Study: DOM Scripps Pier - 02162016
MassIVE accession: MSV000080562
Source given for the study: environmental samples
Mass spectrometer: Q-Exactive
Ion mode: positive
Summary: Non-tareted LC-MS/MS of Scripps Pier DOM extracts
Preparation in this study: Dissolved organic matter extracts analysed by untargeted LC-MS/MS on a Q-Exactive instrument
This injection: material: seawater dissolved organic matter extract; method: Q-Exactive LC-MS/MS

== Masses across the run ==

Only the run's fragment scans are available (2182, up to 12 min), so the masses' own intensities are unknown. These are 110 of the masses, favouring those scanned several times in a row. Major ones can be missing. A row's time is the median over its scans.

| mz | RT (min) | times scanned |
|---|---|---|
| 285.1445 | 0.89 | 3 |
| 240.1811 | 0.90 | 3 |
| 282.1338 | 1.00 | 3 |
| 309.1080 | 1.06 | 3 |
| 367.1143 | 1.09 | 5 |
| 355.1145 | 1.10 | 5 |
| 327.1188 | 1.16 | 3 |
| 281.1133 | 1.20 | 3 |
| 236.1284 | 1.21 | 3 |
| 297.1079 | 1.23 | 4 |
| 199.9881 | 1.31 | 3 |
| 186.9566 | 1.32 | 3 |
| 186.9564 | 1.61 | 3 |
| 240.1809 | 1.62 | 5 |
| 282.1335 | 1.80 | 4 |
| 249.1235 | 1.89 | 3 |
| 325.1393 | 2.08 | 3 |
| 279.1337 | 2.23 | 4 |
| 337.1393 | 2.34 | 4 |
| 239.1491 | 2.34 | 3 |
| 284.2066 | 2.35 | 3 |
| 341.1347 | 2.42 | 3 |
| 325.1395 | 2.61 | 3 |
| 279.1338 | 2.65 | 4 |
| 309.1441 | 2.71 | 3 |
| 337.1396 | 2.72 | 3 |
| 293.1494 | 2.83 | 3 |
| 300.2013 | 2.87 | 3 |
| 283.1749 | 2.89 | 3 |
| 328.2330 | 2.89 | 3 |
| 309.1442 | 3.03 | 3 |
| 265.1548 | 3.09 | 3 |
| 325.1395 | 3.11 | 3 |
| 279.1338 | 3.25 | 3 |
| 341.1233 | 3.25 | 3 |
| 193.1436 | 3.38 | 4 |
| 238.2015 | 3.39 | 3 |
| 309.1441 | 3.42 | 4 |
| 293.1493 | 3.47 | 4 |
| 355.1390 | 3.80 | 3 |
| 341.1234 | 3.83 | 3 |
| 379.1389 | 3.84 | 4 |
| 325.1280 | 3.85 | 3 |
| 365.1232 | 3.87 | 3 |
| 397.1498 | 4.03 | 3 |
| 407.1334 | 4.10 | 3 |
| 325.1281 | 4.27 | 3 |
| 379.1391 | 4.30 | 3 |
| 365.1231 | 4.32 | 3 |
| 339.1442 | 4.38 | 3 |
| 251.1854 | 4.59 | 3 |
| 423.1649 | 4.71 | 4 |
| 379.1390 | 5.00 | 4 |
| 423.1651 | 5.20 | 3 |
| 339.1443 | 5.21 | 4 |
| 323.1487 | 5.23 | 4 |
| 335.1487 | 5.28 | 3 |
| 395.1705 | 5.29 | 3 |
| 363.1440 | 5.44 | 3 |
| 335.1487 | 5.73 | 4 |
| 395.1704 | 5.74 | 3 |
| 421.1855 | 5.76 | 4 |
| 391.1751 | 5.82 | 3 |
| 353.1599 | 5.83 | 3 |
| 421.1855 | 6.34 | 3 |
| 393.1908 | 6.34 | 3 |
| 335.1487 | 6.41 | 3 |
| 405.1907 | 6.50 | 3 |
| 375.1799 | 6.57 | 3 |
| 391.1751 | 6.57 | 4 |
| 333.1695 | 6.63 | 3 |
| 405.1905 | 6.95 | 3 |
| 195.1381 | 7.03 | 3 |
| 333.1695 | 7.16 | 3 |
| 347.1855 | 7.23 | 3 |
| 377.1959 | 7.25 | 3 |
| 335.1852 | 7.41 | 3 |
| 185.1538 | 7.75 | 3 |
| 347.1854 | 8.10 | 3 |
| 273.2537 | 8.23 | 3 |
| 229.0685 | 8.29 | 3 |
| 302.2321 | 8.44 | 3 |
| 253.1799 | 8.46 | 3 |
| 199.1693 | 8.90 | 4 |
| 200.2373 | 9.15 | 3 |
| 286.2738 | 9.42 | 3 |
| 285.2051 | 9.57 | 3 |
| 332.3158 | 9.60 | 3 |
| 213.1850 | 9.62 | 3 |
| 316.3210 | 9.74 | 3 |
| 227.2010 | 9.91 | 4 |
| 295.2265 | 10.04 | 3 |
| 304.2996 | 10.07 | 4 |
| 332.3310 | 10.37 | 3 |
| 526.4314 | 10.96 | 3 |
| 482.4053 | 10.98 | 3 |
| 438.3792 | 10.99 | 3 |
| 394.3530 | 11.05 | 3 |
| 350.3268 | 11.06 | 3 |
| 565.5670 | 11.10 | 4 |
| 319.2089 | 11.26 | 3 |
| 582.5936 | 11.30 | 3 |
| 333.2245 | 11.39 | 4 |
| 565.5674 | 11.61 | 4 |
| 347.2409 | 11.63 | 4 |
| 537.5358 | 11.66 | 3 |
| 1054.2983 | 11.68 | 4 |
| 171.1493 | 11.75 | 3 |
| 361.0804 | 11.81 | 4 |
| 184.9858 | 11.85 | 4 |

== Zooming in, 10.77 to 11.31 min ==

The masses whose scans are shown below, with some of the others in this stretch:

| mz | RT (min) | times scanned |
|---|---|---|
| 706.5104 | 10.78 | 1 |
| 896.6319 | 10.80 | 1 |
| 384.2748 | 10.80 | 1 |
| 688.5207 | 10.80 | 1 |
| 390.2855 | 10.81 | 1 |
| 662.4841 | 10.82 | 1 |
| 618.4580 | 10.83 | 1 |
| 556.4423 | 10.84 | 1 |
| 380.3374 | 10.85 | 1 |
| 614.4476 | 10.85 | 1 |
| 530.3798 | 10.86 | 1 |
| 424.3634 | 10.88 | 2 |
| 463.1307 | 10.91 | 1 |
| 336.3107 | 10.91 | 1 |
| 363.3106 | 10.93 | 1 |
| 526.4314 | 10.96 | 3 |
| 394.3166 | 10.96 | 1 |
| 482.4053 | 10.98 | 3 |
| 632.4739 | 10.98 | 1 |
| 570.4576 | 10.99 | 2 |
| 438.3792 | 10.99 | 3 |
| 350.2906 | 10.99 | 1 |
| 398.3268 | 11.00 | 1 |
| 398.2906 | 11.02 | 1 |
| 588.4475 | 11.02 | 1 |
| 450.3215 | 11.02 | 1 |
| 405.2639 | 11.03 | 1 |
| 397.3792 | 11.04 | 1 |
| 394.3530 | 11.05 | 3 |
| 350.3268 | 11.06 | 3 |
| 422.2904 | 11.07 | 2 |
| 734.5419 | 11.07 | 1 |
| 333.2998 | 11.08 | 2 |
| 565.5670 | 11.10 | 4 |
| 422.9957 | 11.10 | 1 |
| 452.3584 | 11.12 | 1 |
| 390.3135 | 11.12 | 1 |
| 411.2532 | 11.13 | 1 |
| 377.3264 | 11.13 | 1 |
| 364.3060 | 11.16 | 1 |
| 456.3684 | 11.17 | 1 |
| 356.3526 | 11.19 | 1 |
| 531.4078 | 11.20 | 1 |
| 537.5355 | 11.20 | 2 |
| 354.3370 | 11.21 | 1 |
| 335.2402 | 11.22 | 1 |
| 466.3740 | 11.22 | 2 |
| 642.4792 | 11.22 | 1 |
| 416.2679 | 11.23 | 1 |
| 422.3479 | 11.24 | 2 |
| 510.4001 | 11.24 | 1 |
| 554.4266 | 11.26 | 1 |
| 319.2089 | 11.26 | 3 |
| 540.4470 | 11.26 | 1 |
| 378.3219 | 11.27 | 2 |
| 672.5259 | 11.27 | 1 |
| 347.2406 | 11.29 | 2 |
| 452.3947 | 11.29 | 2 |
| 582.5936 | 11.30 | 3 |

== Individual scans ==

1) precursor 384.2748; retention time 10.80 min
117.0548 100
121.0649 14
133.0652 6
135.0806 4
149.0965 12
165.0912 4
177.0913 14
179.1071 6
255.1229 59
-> Ion formula C21H38NO5+; adduct and structure open. Confidence 1.00. Likely class: Benzene and substituted derivatives.
Peak assignments: 117.0548 C5H9O3+; 121.0649 C8H9O+; 133.0652 C9H9O+; 135.0806 C9H11O+; 149.0965 C10H13O+; 177.0913 C11H13O2+; 179.1071 C11H15O2+; 255.1229 C13H19O5+ loss of C8H19N

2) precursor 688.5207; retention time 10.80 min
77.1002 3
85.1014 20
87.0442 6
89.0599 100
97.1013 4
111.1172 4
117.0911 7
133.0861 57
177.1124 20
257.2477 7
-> Ion C34H74NO12+, likely [M+NH4]+ of C34H70O12; structure open. Confidence 0.98. Likely class: Organooxygen compounds.
Chance of each structure for C34H70O12 [M+NH4]+: CCCCCCCCCCCCOCCOCCOCCOCCOCCOCCOCCOCCOCCOCCOCCO, p=46%; CCCCCCCCCCOCC(C)OCC(C)OCCOCCOCCOCCOCCOCCOCCOCCOCCO (in silico), p=6%; other, p=48%
Peak assignments: 85.1014 C6H13+; 87.0442 C4H7O2+; 89.0599 C4H9O2+; 97.1013 C7H13+; 117.0911 C6H13O2+; 133.0861 C6H13O3+; 177.1124 C8H17O4+; 257.2477 C16H33O2+

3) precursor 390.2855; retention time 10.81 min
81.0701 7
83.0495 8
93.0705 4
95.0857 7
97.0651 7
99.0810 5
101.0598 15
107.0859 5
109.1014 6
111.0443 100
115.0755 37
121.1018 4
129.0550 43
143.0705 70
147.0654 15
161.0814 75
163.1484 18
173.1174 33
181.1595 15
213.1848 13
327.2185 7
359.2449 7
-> Ion C20H40NO6+, likely [M+NH4]+ of C20H36O6; structure open. Confidence 0.98. Likely class: Fatty Acyls.
Peak assignments: 81.0701 C6H9+; 83.0495 C5H7O+; 93.0705 C7H9+; 95.0857 C7H11+; 97.0651 C6H9O+; 99.0810 C6H11O+; 101.0598 C5H9O2+; 107.0859 C8H11+; 109.1014 C8H13+; 111.0443 C6H7O2+; 115.0755 C6H11O2+; 121.1018 C9H13+; 129.0550 C6H9O3+; 143.0705 C7H11O3+; 147.0654 C6H11O4+; 161.0814 C7H13O4+; 163.1484 C12H19+; 173.1174 C9H17O3+; 181.1595 C12H21O+; 213.1848 C13H25O2+ loss of C7H15NO4

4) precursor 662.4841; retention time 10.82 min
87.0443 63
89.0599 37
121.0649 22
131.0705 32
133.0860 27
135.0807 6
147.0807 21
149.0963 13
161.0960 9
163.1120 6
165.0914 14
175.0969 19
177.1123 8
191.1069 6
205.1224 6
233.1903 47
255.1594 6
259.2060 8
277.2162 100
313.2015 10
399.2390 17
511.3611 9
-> Ion C35H68NO10+, likely [M+NH4]+ of C35H64O10; structure open. Confidence 0.96.
Peak assignments: 87.0443 C4H7O2+; 121.0649 C8H9O+; 131.0705 C6H11O3+; 135.0807 C9H11O+; 147.0807 C10H11O+; 149.0963 C10H13O+; 161.0960 C11H13O+; 163.1120 C11H15O+; 165.0914 C10H13O2+; 175.0969 C8H15O4+; 191.1069 C12H15O2+; 205.1224 C13H17O2+; 233.1903 C16H25O+; 255.1594 C14H23O4+; 259.2060 C18H27O+; 277.2162 C18H29O2+; 313.2015 C17H29O5+

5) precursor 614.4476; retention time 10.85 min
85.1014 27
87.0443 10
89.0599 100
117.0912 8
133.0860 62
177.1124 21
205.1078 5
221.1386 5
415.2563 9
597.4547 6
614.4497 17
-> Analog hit: Polidocanol | CCCCCCCCCCCCOCCOCCOCCOCCOCCOCCOCCOCCOCCO | [M+NH4]+ | delta +13.9793 | +O -H2. Formula C30H60O11, [M+NH4]+. The link is tentative.
Peak assignments: 85.1014 C6H13+; 87.0443 C4H7O2+; 89.0599 C4H9O2+; 117.0912 C6H13O2+; 133.0860 C6H13O3+; 177.1124 C8H17O4+; 221.1386 C10H21O5+; 614.4497 precursor

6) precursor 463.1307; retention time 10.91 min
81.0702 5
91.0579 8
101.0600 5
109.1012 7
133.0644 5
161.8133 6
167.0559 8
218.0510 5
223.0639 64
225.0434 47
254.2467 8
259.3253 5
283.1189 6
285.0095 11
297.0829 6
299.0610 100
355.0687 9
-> Likely siloxane background ion. Confidence 0.99.

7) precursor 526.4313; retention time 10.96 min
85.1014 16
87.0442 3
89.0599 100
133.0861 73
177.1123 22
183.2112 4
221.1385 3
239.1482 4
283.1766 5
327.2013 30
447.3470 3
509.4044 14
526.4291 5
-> Ion C27H60NO8+, likely [M+NH4]+ of C27H56O8; structure open. Confidence 0.98. Likely class: Organooxygen compounds.
Chance of each structure for C27H56O8 [M+NH4]+: CCCCCCCCCCCCCOCCOCCOCCOCCOCCOCCOCCO, p=19%; CCCCCCCCCCCC(C)OCCOCCOCCOCCOCCOCCOCCO (in silico), p=10%; other, p=71%
Peak assignments: 85.1014 C6H13+; 283.1766 C12H27O7+; 327.2013 C14H31O8+ loss of C13H29N; 509.4044 C27H57O8+ loss of NH3; 526.4291 precursor

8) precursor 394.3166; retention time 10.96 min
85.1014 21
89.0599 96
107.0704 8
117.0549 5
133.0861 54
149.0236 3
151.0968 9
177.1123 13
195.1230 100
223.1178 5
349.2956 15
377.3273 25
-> Ion C20H44NO6+, likely [M+NH4]+ of C20H40O6; structure open. Confidence 0.92.
Peak assignments: 85.1014 C6H13+; 89.0599 C4H9O2+; 107.0704 C4H11O3+; 117.0549 C5H9O3+; 133.0861 C6H13O3+; 151.0968 C6H15O4+; 177.1123 C8H17O4+; 195.1230 C8H19O5+ loss of C12H25NO; 223.1178 C9H19O6+ loss of C11H25N; 349.2956 C19H41O5+ loss of CH3NO

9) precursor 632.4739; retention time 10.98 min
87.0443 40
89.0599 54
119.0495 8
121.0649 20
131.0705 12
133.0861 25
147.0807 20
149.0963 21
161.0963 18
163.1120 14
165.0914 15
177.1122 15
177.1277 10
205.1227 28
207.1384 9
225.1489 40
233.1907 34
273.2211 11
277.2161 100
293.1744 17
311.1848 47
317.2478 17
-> Ion C34H66NO9+, likely [M+NH4]+ of C34H62O9; structure open. Confidence 0.98.
Peak assignments: 87.0443 C4H7O2+; 119.0495 C8H7O+; 121.0649 C8H9O+; 131.0705 C6H11O3+; 147.0807 C10H11O+; 149.0963 C10H13O+; 161.0963 C11H13O+; 163.1120 C11H15O+; 165.0914 C10H13O2+; 177.1277 C12H17O+; 205.1227 C13H17O2+; 207.1384 C13H19O2+; 225.1489 C13H21O3+; 233.1907 C16H25O+; 273.2211 C19H29O+; 277.2161 C18H29O2+; 293.1744 C17H25O4+; 311.1848 C17H27O5+; 317.2478 C21H33O2+

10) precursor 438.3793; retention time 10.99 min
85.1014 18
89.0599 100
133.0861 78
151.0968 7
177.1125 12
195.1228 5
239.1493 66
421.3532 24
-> Ion C23H52NO6+, likely [M+NH4]+ of C23H48O6; structure open. Confidence 0.99. Likely class: Organooxygen compounds.
Peak assignments: 85.1014 C6H13+; 151.0968 C6H15O4+; 195.1228 C8H19O5+; 239.1493 C10H23O6+ loss of C13H29N; 421.3532 C23H49O6+ loss of NH3

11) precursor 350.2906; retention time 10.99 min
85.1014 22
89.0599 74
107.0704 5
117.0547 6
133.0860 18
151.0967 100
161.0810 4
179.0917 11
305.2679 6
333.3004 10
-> Ion C18H40NO5+, likely [M+NH4]+ of C18H36O5; structure open. Confidence 0.94. Likely class: Carboxylic acids and derivatives.
Chance of each structure for C18H36O5 [M+NH4]+: CCCCCCCCCCCOCCOCCOCC(=O)OC (in silico), p=8%; CCCCCCCCCCCOCCOCCOCCOC=O (in silico), p=4%; other, p=88%
Peak assignments: 85.1014 C6H13+; 107.0704 C4H11O3+; 117.0547 C5H9O3+; 151.0967 C6H15O4+ loss of C12H25NO; 179.0917 C7H15O5+ loss of C11H25N

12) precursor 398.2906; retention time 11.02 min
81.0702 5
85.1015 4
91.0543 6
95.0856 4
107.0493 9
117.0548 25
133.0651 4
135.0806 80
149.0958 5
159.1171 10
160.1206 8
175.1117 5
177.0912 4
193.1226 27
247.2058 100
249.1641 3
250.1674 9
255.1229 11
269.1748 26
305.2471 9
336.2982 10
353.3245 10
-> Ion C22H40NO5+, likely [M+NH4]+ of C22H36O5; structure open. Confidence 0.96. Likely class: Benzene and substituted derivatives.
Peak assignments: 81.0702 C6H9+; 91.0543 C7H7+; 95.0856 C7H11+; 107.0493 C7H7O+; 117.0548 C5H9O3+; 133.0651 C9H9O+; 135.0806 C9H11O+; 149.0958 C10H13O+; 159.1171 C12H15+; 175.1117 C12H15O+; 193.1226 C12H17O2+; 247.2058 C17H27O+ loss of C5H13NO4; 255.1229 C13H19O5+ loss of C9H21N; 269.1748 C15H25O4+ loss of C7H15NO; 305.2471 C20H33O2+ loss of C2H7NO3

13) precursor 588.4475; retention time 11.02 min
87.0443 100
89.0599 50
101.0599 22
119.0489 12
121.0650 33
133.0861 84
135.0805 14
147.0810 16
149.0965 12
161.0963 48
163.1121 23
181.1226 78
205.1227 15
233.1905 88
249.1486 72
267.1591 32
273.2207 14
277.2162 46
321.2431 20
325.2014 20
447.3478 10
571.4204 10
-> Ion C32H62NO8+, likely [M+NH4]+ of C32H58O8; structure open. Confidence 0.97.
Chance of each structure for C32H58O8 [M+NH4]+: CCCCOCCOCCOCCOCCOCCOCCOCCOc1ccc(C(C)(C)CC(C)(C)C)cc1 (in silico), p=6%; CCCCCCCCc1ccc(OCCOCCOCCOCCOCCOCCOCCOCCCC)cc1, p=4%; CCCCCCCCCCCCc1ccc(OCCOCCOCCOCCOCCOCCOCCO)cc1, p=4%; other, p=86%
Peak assignments: 87.0443 C4H7O2+; 101.0599 C5H9O2+; 119.0489 C8H7O+; 121.0650 C8H9O+; 135.0805 C9H11O+; 147.0810 C10H11O+; 149.0965 C10H13O+; 161.0963 C11H13O+; 163.1121 C11H15O+; 181.1226 C11H17O2+; 205.1227 C13H17O2+; 233.1905 C16H25O+; 249.1486 C15H21O3+; 267.1591 C15H23O4+; 273.2207 C19H29O+; 277.2162 C18H29O2+; 321.2431 C20H33O3+; 571.4204 C32H59O8+ loss of NH3

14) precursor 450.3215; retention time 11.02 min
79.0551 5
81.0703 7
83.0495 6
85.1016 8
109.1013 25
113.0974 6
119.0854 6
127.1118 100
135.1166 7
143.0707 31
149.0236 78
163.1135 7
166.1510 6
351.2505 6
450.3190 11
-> Best ion formula, uncertain: C26H44NO5+. Confidence 0.82.
Peak assignments: 79.0551 C6H7+; 81.0703 C6H9+; 83.0495 C5H7O+; 85.1016 C6H13+; 109.1013 C8H13+; 119.0854 C9H11+; 127.1118 C8H15O+; 135.1166 C10H15+; 143.0707 C7H11O3+; 149.0236 C8H5O3+; 450.3190 precursor

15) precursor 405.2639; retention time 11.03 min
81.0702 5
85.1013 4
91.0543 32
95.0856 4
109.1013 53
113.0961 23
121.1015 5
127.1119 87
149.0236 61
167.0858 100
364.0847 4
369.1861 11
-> Ion C24H37O5+, likely [M+H]+ of C24H36O5; structure open. Confidence 0.74.
Peak assignments: 81.0702 C6H9+; 91.0543 C7H7+; 109.1013 C8H13+; 113.0961 C7H13O+; 121.1015 C9H13+; 127.1119 C8H15O+; 149.0236 C8H5O3+; 167.0858 C13H11+

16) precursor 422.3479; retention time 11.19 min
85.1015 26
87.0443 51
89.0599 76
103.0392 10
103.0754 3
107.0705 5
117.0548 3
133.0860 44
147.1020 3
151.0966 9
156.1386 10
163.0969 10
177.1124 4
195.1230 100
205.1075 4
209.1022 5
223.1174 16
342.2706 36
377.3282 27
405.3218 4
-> Ion C22H48NO6+, likely [M+NH4]+ of C22H44O6; structure open. Confidence 0.90. Likely class: Carboxylic acids and derivatives.
Chance of each structure for C22H44O6 [M+NH4]+: CCCCCCCCCCCCCOCCOCCOCCOCCOC=O (in silico), p=12%; other, p=88%
Peak assignments: 85.1015 C6H13+; 87.0443 C4H7O2+; 103.0392 C4H7O3+; 107.0705 C4H11O3+; 151.0966 C6H15O4+; 156.1386 C9H18NO+; 163.0969 C7H15O4+; 195.1230 C8H19O5+; 205.1075 C9H17O5+; 209.1022 C8H17O6+; 223.1174 C9H19O6+ loss of C13H29N; 377.3282 C21H45O5+ loss of CH3NO

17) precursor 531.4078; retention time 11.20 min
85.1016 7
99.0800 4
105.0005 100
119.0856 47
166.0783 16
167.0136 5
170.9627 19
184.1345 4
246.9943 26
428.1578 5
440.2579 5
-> Likely CCCCCCCCCCCCOC(=O)CCSCCC(=O)OCCCCCCC(O)CCCCC or a close isomer (C30H58O5S, [M+H]+). This scan alone may not settle the call. Confidence 0.81.
Peak assignments: 85.1016 C6H13+; 99.0800 C6H11O+; 105.0005 C3H5O2S+; 119.0856 C9H11+

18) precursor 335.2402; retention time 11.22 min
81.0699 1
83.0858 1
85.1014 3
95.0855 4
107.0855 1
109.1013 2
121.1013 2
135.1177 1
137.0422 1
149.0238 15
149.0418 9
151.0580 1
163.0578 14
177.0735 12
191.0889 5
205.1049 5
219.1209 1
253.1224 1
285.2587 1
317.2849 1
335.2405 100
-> Small ions: 135.1177 C10H15+, 121.1013 C9H13+, 109.1013 C8H13+, 107.0855 C8H11+, 95.0855 C7H11+, 85.1014 C6H13+, 83.0858 C6H11+, 81.0699 C6H9+. Formula: undetermined. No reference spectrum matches.

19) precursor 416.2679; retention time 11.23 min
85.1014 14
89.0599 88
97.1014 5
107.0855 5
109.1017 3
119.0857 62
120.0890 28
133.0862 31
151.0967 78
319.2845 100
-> [M+NH4]+ of C18H38O7S; a weak lead is 2-[2-(2-dodecoxyethoxy)ethoxy]ethyl hydrogen sulfate, CCCCCCCCCCCCOCCOCCOCCOS(=O)(=O)O or something close to it. Confidence 0.64.
Peak assignments: 85.1014 C6H13+; 89.0599 C4H9O2+; 97.1014 C7H13+; 107.0855 C8H11+; 119.0857 C9H11+; 133.0862 C6H13O3+; 151.0967 C6H15O4+; 319.2845 C18H39O4+ loss of H3NO3S

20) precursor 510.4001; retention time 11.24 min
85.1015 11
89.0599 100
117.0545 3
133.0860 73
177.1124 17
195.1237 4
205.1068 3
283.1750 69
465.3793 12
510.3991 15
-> Ion C26H56NO8+, likely [M+NH4]+ of C26H52O8; structure open. Confidence 0.74.
Peak assignments: 85.1015 C6H13+; 89.0599 C4H9O2+; 133.0860 C6H13O3+; 177.1124 C8H17O4+; 195.1237 C8H19O5+; 283.1750 C12H27O7+; 465.3793 C25H53O7+ loss of CH3NO; 510.3991 precursor

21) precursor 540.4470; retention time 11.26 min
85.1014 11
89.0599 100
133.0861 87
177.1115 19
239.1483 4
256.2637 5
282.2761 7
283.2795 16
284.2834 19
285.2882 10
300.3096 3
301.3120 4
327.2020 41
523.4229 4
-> [M+NH4]+ of C28H58O8; a weak lead is CCCCCCCCCCCCCCOCCOCCOCCOCCOCCOCCOCCO or something close to it. Confidence 0.55. Likely class: Organooxygen compounds. This scan alone may not settle the call.
Peak assignments: 85.1014 C6H13+; 256.2637 C16H34NO+; 327.2020 C14H31O8+

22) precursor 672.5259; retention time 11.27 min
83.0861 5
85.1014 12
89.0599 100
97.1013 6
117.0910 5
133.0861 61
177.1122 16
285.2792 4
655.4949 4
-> [M+NH4]+ of C34H70O11; a weak lead is CCCCCCCCCCCCCCOCCOCCOCCOCCOCCOCCOCCOCCOCCOCCO or something close to it. Confidence 0.57. Likely class: Organooxygen compounds.
Peak assignments: 83.0861 C6H11+; 85.1014 C6H13+; 89.0599 C4H9O2+; 97.1013 C7H13+; 117.0910 C6H13O2+; 133.0861 C6H13O3+; 177.1122 C8H17O4+; 285.2792 C18H37O2+

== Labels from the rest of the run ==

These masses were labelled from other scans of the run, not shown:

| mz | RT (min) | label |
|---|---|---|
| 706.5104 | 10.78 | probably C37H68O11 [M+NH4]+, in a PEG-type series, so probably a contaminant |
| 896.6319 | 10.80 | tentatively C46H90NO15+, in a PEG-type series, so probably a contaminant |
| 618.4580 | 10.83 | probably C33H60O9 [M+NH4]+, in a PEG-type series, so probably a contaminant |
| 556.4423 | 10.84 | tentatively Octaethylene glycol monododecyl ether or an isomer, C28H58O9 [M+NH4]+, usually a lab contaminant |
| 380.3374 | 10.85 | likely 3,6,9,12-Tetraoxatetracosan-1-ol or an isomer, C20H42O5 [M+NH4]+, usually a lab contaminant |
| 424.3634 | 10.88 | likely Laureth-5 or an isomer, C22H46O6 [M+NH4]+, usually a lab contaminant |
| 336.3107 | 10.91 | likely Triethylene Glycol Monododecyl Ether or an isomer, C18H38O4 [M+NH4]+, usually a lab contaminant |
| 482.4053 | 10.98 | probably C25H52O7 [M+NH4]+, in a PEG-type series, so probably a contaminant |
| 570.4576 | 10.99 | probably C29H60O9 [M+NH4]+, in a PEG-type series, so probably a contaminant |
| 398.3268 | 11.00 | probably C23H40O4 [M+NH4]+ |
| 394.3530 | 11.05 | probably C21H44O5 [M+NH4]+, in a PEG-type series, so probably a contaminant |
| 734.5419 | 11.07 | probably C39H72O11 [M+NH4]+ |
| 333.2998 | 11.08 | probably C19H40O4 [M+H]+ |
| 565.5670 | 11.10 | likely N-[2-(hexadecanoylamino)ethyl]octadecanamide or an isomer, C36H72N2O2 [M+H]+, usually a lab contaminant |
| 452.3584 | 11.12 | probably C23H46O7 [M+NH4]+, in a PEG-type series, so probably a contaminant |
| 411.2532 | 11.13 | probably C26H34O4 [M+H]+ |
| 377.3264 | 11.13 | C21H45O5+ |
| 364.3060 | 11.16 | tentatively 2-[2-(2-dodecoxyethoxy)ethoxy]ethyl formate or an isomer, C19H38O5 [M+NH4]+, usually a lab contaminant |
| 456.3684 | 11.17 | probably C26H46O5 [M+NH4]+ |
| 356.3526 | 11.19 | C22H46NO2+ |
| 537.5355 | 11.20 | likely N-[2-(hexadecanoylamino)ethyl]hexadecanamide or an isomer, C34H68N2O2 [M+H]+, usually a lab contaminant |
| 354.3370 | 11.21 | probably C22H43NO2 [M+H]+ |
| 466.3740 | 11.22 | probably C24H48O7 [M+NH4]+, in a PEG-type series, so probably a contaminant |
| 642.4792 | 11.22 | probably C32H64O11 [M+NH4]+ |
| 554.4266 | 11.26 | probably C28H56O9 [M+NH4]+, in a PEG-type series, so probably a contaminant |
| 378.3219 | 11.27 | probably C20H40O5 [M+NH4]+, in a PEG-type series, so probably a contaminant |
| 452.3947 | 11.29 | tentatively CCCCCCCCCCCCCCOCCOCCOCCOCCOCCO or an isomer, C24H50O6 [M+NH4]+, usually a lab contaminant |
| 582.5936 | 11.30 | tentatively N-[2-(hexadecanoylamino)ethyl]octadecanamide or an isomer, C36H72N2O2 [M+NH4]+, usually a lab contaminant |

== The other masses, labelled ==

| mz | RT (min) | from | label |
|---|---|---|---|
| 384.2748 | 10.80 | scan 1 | C21H38NO5+ |
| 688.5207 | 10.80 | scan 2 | probably C34H70O12 [M+NH4]+ |
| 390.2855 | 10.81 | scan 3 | probably C20H36O6 [M+NH4]+ |
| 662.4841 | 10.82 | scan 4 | probably C35H64O10 [M+NH4]+, in a PEG-type series, so probably a contaminant |
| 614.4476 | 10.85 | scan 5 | probably C30H60O11 [M+NH4]+ |
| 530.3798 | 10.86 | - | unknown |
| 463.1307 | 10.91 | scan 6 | probably a siloxane background ion |
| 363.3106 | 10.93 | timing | probably [M+H]+ of the molecule that gives 380.3374 (likely 3,6,9,12-Tetraoxatetracosan-1-ol or an isomer), usually a lab contaminant |
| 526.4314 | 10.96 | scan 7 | probably C27H56O8 [M+NH4]+, in a PEG-type series, so probably a contaminant |
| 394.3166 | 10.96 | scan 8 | probably C20H40O6 [M+NH4]+ |
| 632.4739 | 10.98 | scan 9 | probably C34H62O9 [M+NH4]+, in a PEG-type series, so probably a contaminant |
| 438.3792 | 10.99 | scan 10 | probably C23H48O6 [M+NH4]+, in a PEG-type series, so probably a contaminant |
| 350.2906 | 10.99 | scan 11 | probably C18H36O5 [M+NH4]+ |
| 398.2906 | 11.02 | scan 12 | probably C22H36O5 [M+NH4]+ |
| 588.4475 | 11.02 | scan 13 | probably C32H58O8 [M+NH4]+, in a PEG-type series, so probably a contaminant |
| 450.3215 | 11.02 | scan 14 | tentatively C26H44NO5+ |
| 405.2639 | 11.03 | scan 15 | probably C24H36O5 [M+H]+ |
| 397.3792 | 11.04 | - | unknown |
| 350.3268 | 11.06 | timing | probably [M+NH4]+ of the molecule that gives 333.2998 (C19H40O4) |
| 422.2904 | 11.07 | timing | probably [M+NH4]+ of the molecule that gives 405.2639 (C24H36O5) |
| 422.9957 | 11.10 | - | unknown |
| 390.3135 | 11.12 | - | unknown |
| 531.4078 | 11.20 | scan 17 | likely CCCCCCCCCCCCOC(=O)CCSCCC(=O)OCCCCCCC(O)CCCCC or an isomer, C30H58O5S [M+H]+, usually a lab contaminant |
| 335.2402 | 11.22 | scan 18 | unknown |
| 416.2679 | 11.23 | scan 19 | tentatively 2-[2-(2-dodecoxyethoxy)ethoxy]ethyl hydrogen sulfate or an isomer, C18H38O7S [M+NH4]+, usually a lab contaminant |
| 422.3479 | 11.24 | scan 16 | probably C22H44O6 [M+NH4]+, in a PEG-type series, so probably a contaminant |
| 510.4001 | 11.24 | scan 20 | probably C26H52O8 [M+NH4]+, in a PEG-type series, so probably a contaminant |
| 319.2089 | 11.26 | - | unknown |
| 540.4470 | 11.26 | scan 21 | tentatively CCCCCCCCCCCCCCOCCOCCOCCOCCOCCOCCOCCO or an isomer, C28H58O8 [M+NH4]+, usually a lab contaminant |
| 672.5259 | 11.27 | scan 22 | tentatively CCCCCCCCCCCCCCOCCOCCOCCOCCOCCOCCOCCOCCOCCOCCO or an isomer, C34H70O11 [M+NH4]+, usually a lab contaminant |
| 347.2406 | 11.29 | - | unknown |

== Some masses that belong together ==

- At 10.85 min, 2 masses probably come from one molecule, likely 3,6,9,12-Tetraoxatetracosan-1-ol or an isomer (C20H42O5), usually a lab contaminant: 380.3374 [M+NH4]+ and 363.3106 [M+H]+.
- At 11.03 min, 2 masses probably come from one molecule, C24H36O5: 405.2639 [M+H]+ and 422.2904 [M+NH4]+.
- At 11.08 min, 2 masses probably come from one molecule, C19H40O4: 333.2998 [M+H]+ and 350.3268 [M+NH4]+.